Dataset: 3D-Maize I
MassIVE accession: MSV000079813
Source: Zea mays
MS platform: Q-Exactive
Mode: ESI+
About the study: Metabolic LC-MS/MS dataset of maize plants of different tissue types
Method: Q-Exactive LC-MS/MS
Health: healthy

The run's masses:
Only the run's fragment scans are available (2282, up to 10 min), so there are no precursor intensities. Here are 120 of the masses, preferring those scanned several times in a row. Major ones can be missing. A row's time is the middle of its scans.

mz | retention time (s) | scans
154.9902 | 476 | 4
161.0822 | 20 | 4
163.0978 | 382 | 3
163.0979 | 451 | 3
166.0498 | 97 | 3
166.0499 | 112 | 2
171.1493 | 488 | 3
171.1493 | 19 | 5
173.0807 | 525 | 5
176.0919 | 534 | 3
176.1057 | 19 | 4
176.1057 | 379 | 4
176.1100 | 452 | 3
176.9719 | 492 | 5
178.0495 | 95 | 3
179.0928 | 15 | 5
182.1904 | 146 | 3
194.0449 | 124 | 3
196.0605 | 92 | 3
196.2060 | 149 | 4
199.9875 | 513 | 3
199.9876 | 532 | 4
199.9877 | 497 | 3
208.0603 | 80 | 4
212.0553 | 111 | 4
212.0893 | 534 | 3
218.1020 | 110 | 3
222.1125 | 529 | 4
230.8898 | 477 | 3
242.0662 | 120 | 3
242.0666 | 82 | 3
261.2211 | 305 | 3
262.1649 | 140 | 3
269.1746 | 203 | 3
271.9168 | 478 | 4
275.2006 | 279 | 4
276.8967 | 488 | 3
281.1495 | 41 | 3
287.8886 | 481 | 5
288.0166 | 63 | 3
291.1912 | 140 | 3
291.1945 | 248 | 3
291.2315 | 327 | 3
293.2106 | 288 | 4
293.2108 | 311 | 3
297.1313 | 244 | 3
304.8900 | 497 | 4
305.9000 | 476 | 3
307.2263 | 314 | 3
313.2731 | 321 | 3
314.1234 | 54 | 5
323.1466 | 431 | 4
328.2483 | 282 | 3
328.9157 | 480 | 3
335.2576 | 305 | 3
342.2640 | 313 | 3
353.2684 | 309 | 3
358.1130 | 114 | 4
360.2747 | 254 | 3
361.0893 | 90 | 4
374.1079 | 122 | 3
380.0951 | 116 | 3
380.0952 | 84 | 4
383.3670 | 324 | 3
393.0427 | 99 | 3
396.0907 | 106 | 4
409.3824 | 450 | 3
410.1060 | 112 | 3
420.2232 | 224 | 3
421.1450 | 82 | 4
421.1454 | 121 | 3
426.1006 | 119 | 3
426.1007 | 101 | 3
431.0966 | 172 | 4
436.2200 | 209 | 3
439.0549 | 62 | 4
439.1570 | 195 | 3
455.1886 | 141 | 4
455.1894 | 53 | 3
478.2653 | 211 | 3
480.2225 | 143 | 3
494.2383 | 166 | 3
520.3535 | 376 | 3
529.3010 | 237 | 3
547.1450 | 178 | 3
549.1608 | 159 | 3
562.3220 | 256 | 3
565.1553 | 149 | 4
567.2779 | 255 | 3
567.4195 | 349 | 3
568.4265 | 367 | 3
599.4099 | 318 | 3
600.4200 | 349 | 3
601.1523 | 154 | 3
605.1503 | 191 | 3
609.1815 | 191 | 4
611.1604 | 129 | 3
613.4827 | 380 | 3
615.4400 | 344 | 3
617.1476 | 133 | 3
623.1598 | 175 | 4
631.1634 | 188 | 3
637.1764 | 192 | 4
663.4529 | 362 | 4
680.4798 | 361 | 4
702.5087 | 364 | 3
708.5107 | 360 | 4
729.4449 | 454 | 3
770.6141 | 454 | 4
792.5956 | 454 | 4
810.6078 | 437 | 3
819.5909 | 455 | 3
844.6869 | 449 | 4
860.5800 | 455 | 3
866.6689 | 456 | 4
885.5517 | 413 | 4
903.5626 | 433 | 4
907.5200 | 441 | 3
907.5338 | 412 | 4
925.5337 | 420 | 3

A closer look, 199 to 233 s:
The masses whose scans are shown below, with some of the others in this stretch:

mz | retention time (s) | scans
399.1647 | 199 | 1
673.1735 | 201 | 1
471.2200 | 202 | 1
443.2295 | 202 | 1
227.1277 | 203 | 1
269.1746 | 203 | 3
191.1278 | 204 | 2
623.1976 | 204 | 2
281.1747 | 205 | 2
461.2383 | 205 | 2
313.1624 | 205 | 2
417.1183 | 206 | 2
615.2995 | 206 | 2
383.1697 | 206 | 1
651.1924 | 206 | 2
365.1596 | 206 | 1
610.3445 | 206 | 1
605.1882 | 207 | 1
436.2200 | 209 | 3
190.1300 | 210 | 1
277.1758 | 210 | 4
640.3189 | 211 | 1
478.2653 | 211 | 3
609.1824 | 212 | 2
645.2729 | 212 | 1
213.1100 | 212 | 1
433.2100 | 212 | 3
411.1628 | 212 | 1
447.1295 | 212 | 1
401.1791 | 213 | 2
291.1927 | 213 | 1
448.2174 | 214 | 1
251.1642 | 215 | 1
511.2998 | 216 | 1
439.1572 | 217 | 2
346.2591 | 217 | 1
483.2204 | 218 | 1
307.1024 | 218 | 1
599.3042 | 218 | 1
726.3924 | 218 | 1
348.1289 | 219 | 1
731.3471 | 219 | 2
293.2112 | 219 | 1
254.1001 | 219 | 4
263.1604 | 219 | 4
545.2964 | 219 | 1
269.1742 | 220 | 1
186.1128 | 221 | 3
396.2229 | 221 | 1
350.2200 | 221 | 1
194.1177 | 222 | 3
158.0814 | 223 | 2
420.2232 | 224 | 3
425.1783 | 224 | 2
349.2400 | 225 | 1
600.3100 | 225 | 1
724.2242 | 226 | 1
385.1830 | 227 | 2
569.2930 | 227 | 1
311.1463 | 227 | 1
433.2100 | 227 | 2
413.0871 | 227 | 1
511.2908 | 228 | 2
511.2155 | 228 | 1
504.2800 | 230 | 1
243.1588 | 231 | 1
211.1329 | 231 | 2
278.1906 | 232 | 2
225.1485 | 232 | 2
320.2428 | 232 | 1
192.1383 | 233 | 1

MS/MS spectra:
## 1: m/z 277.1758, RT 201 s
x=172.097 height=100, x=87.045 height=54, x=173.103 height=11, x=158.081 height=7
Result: Tentative composition C12H25N2O5+.
Peak formulas, by exact mass: 172.097 = C8H14NO3+; 158.081 = C7H12NO3+; 87.045 = C4H7O2+

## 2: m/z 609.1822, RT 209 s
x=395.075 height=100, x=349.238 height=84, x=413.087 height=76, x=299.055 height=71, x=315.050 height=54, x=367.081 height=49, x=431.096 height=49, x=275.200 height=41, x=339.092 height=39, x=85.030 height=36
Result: The ion is C28H33O15+. Class: Flavonoids.
Peak formulas, by exact mass: 413.087 = C21H17O9+; 367.081 = C20H15O7+; 339.092 = C12H19O11+; 315.050 = C16H11O7+; 299.055 = C16H11O6+; 275.200 = C18H27O2+

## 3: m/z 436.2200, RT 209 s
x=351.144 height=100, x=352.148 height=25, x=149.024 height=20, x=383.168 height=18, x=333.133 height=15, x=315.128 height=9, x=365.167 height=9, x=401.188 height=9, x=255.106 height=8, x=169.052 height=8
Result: Likely formula C19H30O10 ([M+NH4]+, ion C19H34NO10+).
Peak formulas, by exact mass: 351.144 = C18H23O7+; 333.133 = C18H21O6+; 315.128 = C11H23O10+; 149.024 = C8H5O3+

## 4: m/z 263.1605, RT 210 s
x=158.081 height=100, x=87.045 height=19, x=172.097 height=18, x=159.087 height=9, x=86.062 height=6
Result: Tentative composition C11H23N2O5+.
Peak formulas, by exact mass: 172.097 = C8H14NO3+; 158.081 = C7H12NO3+; 87.045 = C4H7O2+
Possible structures (probability): 0.06 NCCOCCOCCNC(=O)CCCC(=O)O as [M+H]+; 0.06 2-(butanoylamino)-5-ethoxy-5-oxopentanoic acid, CCCC(=O)NC(CCC(=O)OCC)C(=O)O as [M+NH4]+; 0.88 something else

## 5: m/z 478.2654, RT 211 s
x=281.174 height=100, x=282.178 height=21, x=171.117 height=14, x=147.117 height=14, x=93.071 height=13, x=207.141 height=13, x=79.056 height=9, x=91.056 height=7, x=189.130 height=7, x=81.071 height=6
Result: Tentatively C=CC(C)(CCC=C(C)C)OC1OC(COC(=O)CC(C)(O)CC(=O)O)C(O)C(O)C1O or a related isomer (C22H36O10, [M+NH4]+). This scan alone may not settle the call.
Peak formulas, by exact mass: 281.174 = C16H25O4+; 171.117 = C13H15+; 147.117 = C11H15+
Possible structures for C22H36O10 [M+NH4]+ (probability): 0.33 C=CC(C)(CCC=C(C)C)OC1OC(COC(=O)CC(C)(O)CC(=O)O)C(O)C(O)C1O; 0.67 something else

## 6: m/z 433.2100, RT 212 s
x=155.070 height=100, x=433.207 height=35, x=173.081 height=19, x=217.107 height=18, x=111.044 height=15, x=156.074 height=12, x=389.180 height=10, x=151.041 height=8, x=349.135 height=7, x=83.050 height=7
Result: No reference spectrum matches. No confident formula. By mass alone: 111.044 C6H7O2+, 83.050 C5H7O+.

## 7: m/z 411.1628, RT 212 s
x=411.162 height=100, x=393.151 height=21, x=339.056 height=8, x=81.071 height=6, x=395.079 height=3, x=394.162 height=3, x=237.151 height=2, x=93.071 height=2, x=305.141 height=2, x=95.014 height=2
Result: Likely formula C18H28O9 ([M+Na]+, ion C18H28NaO9+). This ion alone may not settle the call.
Peak formulas, by exact mass: 411.162 = C18H28NaO9+ (precursor); 394.162 = C18H27NaO8+•; 393.151 = C18H26NaO8+; 95.014 = C5H3O2+

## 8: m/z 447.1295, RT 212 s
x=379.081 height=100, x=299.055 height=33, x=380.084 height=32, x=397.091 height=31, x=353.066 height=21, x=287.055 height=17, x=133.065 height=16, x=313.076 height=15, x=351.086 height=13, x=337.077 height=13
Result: Likely formula C22H22O10 ([M+H]+, ion C22H23O10+).
Peak formulas, by exact mass: 397.091 = C21H17O8+; 379.081 = C21H15O7+; 353.066 = C19H13O7+; 351.086 = C20H15O6+; 299.055 = C16H11O6+; 287.055 = C15H11O6+; 133.065 = C9H9O+

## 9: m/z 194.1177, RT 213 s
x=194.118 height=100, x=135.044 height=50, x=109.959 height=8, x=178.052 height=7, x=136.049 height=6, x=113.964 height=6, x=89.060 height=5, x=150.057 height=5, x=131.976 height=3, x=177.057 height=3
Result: The ion is C11H16NO2+. This scan alone may not settle the call.
Peak formulas, by exact mass: 194.118 = C11H16NO2+ (precursor); 135.044 = C8H7O2+

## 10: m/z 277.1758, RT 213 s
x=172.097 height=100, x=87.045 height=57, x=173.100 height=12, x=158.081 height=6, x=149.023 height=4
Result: Tentative composition C12H25N2O5+.
Peak formulas, by exact mass: 172.097 = C8H14NO3+; 158.081 = C7H12NO3+; 149.023 = C8H5O3+; 87.045 = C4H7O2+

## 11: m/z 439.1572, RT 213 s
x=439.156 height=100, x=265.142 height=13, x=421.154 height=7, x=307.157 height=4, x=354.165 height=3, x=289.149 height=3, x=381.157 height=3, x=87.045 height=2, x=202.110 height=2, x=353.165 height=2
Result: Tentative composition C19H28NaO10+.
Peak formulas, by exact mass: 439.156 = C19H28NaO10+ (precursor); 381.157 = C19H25O8+; 265.142 = C13H22NaO4+; 87.045 = C4H7O2+

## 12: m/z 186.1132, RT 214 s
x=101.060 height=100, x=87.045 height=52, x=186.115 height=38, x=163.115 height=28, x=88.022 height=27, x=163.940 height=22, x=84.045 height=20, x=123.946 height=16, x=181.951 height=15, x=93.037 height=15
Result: Tentative composition C9H16NO3+.
Peak formulas, by exact mass: 101.060 = C5H9O2+; 87.045 = C4H7O2+; 84.045 = C4H6NO+

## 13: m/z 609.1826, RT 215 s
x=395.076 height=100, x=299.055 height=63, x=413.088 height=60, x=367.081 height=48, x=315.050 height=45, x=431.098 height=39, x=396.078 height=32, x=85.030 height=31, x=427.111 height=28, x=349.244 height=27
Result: The ion is C28H33O15+. Class: Flavonoids.
Peak formulas, by exact mass: 431.098 = C21H19O10+; 427.111 = C15H23O14+; 413.088 = C21H17O9+; 367.081 = C20H15O7+; 315.050 = C16H11O7+; 299.055 = C16H11O6+

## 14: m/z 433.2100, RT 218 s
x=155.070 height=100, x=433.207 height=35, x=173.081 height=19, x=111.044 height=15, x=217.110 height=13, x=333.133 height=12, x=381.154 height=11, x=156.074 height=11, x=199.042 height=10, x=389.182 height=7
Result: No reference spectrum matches. No confident formula. By mass alone: 111.044 C6H7O2+.

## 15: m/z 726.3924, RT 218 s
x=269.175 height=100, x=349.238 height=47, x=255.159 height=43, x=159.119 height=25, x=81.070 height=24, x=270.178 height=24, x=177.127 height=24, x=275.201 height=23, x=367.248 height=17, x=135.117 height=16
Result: Tentative composition C33H60NO16+.
Peak formulas, by exact mass: 367.248 = C21H35O5+; 349.238 = C21H33O4+; 275.201 = C18H27O2+; 269.175 = C15H25O4+; 255.159 = C14H23O4+; 177.127 = C12H17O+; 135.117 = C10H15+; 81.070 = C6H9+

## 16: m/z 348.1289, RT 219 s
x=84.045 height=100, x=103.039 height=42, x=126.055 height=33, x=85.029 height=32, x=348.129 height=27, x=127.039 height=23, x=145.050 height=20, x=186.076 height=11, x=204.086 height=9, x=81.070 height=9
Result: The ion is C14H22NO9+. Class: Organooxygen compounds.
Peak formulas, by exact mass: 348.129 = C14H22NO9+ (precursor); 204.086 = C8H14NO5+; 186.076 = C8H12NO4+; 145.050 = C6H9O4+; 127.039 = C6H7O3+; 126.055 = C6H8NO2+; 103.039 = C4H7O3+; 85.029 = C4H5O2+; 84.045 = C4H6NO+; 81.070 = C6H9+

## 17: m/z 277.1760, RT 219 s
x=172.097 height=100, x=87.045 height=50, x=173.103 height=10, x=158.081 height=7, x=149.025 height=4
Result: Tentative composition C12H25N2O5+.
Peak formulas, by exact mass: 172.097 = C8H14NO3+; 158.081 = C7H12NO3+; 87.045 = C4H7O2+

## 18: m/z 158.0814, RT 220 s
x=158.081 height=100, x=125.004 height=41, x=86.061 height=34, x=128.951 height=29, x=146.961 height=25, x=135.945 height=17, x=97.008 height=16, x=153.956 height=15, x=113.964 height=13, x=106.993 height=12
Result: The ion is C7H12NO3+. This ion alone may not settle the call. Much of the strong signal is not assigned to this ion.

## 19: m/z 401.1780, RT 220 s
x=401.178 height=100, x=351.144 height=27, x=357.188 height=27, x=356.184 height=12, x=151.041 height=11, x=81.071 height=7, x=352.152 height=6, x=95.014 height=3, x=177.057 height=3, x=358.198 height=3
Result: Likely formula C17H30O9 ([M+Na]+, ion C17H30NaO9+). This scan alone may not settle the call.
Peak formulas, by exact mass: 401.178 = C17H30NaO9+ (precursor); 357.188 = C16H30NaO7+
Possible structures for C17H30O9 [M+Na]+ (probability): 0.18 CCCCCCCCOC1OC(COC(=O)CC(=O)O)C(O)C(O)C1O (in silico); 0.82 something else

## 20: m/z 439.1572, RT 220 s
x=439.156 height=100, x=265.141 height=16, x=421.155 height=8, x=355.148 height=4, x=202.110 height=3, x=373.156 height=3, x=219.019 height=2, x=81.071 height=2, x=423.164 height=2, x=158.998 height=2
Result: Tentative composition C19H28NaO10+.

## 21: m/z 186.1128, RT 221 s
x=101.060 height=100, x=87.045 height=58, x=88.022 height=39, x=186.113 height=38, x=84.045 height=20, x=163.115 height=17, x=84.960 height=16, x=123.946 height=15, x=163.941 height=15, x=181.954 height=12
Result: Tentative composition C9H16NO3+.
Peak formulas, by exact mass: 186.113 = C9H16NO3+ (precursor); 101.060 = C5H9O2+; 87.045 = C4H7O2+; 84.045 = C4H6NO+

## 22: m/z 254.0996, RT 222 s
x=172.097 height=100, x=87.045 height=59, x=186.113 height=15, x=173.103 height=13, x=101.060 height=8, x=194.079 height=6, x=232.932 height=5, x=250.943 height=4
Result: Tentatively 2-[acetyl(2-acetyloxyethyl)amino]ethyl acetate, CC(=O)OCCN(CCOC(C)=O)C(C)=O (C10H17NO5, [M+Na]+). Class: Carboxylic acids and derivatives.
Peak formulas, by exact mass: 194.079 = C8H13NNaO3+; 186.113 = C9H16NO3+; 172.097 = C8H14NO3+; 101.060 = C5H9O2+; 87.045 = C4H7O2+
Possible structures for C10H17NO5 [M+Na]+ (probability): 0.64 2-[acetyl(2-acetyloxyethyl)amino]ethyl acetate, CC(=O)OCCN(CCOC(C)=O)C(C)=O; 0.36 something else

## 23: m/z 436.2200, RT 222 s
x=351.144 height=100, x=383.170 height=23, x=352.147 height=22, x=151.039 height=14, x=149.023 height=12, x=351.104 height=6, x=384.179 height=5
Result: Likely formula C19H30O10 ([M+NH4]+, ion C19H34NO10+).
Peak formulas, by exact mass: 383.170 = C19H27O8+; 351.144 = C18H23O7+; 151.039 = C8H7O3+; 149.023 = C8H5O3+

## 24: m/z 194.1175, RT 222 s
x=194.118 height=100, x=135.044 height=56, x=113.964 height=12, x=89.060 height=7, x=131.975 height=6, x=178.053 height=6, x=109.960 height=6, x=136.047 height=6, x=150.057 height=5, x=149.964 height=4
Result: Tentative composition C11H16NO2+.
Peak formulas, by exact mass: 194.118 = C11H16NO2+ (precursor); 135.044 = C8H7O2+

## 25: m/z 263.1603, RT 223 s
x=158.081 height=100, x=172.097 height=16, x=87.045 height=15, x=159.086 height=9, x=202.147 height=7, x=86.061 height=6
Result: Tentative composition C11H23N2O5+.
Peak formulas, by exact mass: 172.097 = C8H14NO3+; 158.081 = C7H12NO3+; 87.045 = C4H7O2+
Possible structures (probability): 0.06 NCCOCCOCCNC(=O)CCCC(=O)O as [M+H]+; 0.06 2-(butanoylamino)-5-ethoxy-5-oxopentanoic acid, CCCC(=O)NC(CCC(=O)OCC)C(=O)O as [M+NH4]+; 0.88 something else

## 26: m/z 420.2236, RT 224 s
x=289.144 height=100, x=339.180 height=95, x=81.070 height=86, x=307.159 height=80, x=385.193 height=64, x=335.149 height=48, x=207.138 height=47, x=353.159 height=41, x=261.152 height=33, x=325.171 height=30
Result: Likely formula C19H30O9 ([M+NH4]+, ion C19H34NO9+). This scan alone may not settle the call.
Peak formulas, by exact mass: 353.159 = C18H25O7+; 339.180 = C18H27O6+; 335.149 = C18H23O6+; 289.144 = C17H21O4+; 207.138 = C13H19O2+; 81.070 = C6H9+
Possible structures for C19H30O9 [M+NH4]+ (probability): 0.32 C=CC(C)(CCC=C(C)C)OC1OC(COC(=O)CC(=O)O)C(O)C(O)C1O; 0.24 CC(C)=CCCC(C)=CCOC1OC(COC(=O)CC(=O)O)C(O)C(O)C1O; 0.44 something else

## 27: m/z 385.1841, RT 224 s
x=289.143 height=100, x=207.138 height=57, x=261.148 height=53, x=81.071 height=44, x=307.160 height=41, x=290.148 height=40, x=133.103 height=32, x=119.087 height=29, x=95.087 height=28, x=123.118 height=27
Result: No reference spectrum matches. No confident formula. By mass alone: 81.071 C6H9+.

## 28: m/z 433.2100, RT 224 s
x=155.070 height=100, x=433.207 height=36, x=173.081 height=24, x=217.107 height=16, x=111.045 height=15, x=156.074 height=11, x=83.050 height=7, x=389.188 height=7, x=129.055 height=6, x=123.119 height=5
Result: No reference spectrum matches. No confident formula. By mass alone: 129.055 C6H9O3+, 111.045 C6H7O2+, 83.050 C5H7O+.

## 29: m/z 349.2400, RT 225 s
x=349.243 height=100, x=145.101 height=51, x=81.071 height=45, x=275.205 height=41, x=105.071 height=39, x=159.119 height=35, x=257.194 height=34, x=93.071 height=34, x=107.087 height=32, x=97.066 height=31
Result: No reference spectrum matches. No confident formula. By mass alone: 145.101 C11H13+, 81.071 C6H9+.

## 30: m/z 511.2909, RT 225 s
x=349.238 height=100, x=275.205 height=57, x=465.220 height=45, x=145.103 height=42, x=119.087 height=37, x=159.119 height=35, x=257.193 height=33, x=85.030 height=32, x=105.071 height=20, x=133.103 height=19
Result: Tentative composition C27H43O9+. This scan alone may not settle the call.

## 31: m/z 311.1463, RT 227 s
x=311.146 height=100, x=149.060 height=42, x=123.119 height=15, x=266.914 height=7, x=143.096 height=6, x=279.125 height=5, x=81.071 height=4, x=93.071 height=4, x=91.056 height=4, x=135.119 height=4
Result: The ion is C14H24NaO6+. This ion alone may not settle the call.
Peak formulas, by exact mass: 311.146 = C14H24NaO6+ (precursor); 149.060 = C9H9O2+; 93.071 = C7H9+; 81.071 = C6H9+

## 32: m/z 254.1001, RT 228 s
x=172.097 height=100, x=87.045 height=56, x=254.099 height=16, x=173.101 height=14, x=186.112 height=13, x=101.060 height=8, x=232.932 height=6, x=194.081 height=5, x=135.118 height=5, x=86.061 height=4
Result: Tentatively 2-[acetyl(2-acetyloxyethyl)amino]ethyl acetate, CC(=O)OCCN(CCOC(C)=O)C(C)=O (C10H17NO5, [M+Na]+). Class: Carboxylic acids and derivatives.
Peak formulas, by exact mass: 254.099 = C10H17NNaO5+ (precursor); 194.081 = C10H12NO3+; 186.112 = C9H16NO3+; 172.097 = C8H14NO3+; 101.060 = C5H9O2+; 87.045 = C4H7O2+
Possible structures for C10H17NO5 [M+Na]+ (probability): 0.63 2-[acetyl(2-acetyloxyethyl)amino]ethyl acetate, CC(=O)OCCN(CCOC(C)=O)C(C)=O; 0.37 something else

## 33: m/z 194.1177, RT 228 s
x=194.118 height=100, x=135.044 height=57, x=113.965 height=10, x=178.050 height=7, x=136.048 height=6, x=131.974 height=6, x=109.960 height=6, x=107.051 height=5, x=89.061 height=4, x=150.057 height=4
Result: The ion is C11H16NO2+. This scan alone may not settle the call.
Peak formulas, by exact mass: 194.118 = C11H16NO2+ (precursor); 135.044 = C8H7O2+

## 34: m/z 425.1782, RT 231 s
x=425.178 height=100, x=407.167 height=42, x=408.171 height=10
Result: Comes out with scan 26, and the two masses fit one molecule, C19H30O9, as [M+NH4]+ there and [M+Na]+ here. The ion is then C19H30NaO9+.
Peak formulas, by exact mass: 425.178 = C19H30NaO9+ (precursor); 407.167 = C19H28NaO8+
Possible structures for C19H30O9 [M+Na]+ (probability): 0.12 C=CC(C)(CCC=C(C)C)OC1OC(COC(=O)CC(=O)O)C(O)C(O)C1O; 0.10 CC(C)=CCCC(C)=CCOC1OC(COC(=O)CC(=O)O)C(O)C(O)C1O; 0.78 something else

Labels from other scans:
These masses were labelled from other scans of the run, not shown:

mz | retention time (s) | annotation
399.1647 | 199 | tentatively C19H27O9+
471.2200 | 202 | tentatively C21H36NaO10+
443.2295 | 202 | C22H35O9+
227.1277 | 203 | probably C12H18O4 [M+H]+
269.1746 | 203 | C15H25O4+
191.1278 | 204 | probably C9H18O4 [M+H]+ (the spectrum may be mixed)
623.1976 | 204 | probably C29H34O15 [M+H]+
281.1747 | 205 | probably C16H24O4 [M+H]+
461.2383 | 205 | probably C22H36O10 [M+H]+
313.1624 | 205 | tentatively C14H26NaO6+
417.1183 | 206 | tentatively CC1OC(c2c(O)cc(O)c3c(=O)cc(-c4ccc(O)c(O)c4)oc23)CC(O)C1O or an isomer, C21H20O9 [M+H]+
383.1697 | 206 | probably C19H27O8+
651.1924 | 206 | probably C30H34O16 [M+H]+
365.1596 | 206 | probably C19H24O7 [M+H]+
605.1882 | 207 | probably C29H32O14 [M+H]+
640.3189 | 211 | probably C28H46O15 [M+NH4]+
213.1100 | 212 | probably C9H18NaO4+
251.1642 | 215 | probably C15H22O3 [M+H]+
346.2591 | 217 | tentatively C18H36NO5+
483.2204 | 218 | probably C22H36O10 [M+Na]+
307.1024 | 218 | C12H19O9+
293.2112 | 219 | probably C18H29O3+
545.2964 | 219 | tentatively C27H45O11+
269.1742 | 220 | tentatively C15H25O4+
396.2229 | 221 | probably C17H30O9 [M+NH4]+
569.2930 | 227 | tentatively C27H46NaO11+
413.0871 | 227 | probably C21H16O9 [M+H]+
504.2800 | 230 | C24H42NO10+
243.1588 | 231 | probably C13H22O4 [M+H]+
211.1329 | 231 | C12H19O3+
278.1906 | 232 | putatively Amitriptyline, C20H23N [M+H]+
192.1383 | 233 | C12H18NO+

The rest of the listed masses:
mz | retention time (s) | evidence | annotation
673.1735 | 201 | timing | probably [M+Na]+ of the molecule that gives 651.1924 (C30H34O16)
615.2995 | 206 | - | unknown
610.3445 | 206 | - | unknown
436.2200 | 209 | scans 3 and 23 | probably C19H30O10 [M+NH4]+
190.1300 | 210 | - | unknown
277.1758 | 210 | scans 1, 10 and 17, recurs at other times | tentatively C12H25N2O5+ (perhaps background, or a peak's tail)
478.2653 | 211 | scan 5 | tentatively C=CC(C)(CCC=C(C)C)OC1OC(COC(=O)CC(C)(O)CC(=O)O)C(O)C(O)C1O or an isomer, C22H36O10 [M+NH4]+
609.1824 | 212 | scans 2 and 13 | C28H33O15+
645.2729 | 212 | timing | probably [M+Na]+ of the molecule that gives 640.3189 (C28H46O15)
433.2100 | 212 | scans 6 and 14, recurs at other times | unknown (perhaps background, or a peak's tail)
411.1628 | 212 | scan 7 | probably C18H28O9 [M+Na]+
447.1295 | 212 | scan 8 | probably C22H22O10 [M+H]+
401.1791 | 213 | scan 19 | probably C17H30O9 [M+Na]+
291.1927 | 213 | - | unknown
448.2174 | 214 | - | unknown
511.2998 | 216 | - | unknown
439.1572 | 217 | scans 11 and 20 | tentatively C19H28NaO10+
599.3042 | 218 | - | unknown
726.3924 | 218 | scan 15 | tentatively C33H60NO16+
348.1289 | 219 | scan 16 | C14H22NO9+
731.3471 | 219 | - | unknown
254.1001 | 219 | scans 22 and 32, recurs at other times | tentatively 2-[acetyl(2-acetyloxyethyl)amino]ethyl acetate, C10H17NO5 [M+Na]+, usually a lab contaminant (perhaps background, or a peak's tail)
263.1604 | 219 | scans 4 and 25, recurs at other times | tentatively C11H23N2O5+ (perhaps background, or a peak's tail)
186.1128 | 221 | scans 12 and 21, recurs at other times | tentatively C9H16NO3+ (perhaps background, or a peak's tail)
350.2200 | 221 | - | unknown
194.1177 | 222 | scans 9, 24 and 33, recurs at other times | probably C11H16NO2+ (perhaps background, or a peak's tail)
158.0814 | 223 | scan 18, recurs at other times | probably C7H12NO3+ (the spectrum may be mixed) (perhaps background, or a peak's tail)
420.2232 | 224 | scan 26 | probably C19H30O9 [M+NH4]+
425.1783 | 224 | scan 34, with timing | probably [M+Na]+ of the molecule that gives 420.2232 (C19H30O9)
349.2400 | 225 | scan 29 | unknown
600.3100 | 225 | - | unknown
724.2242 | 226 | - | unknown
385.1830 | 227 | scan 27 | unknown
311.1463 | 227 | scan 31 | probably C14H24NaO6+
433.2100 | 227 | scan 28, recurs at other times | unknown (perhaps background, or a peak's tail)
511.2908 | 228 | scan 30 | tentatively C27H43O9+
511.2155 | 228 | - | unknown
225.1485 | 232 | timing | probably [M+H-H2O]+ of the molecule that gives 243.1588 (C13H22O4)
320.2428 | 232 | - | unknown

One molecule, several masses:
- At 206 s, 2 masses probably come from one molecule, C30H34O16: 651.1924 [M+H]+ and 673.1735 [M+Na]+.
- At 211 s, 2 masses probably come from one molecule, C28H46O15: 640.3189 [M+NH4]+ and 645.2729 [M+Na]+.
- At 224 s, 2 masses probably come from one molecule, C19H30O9: 420.2232 [M+NH4]+ and 425.1783 [M+Na]+.
- At 231 s, 2 masses probably come from one molecule, C13H22O4: 243.1588 [M+H]+ and 225.1485 [M+H-H2O]+.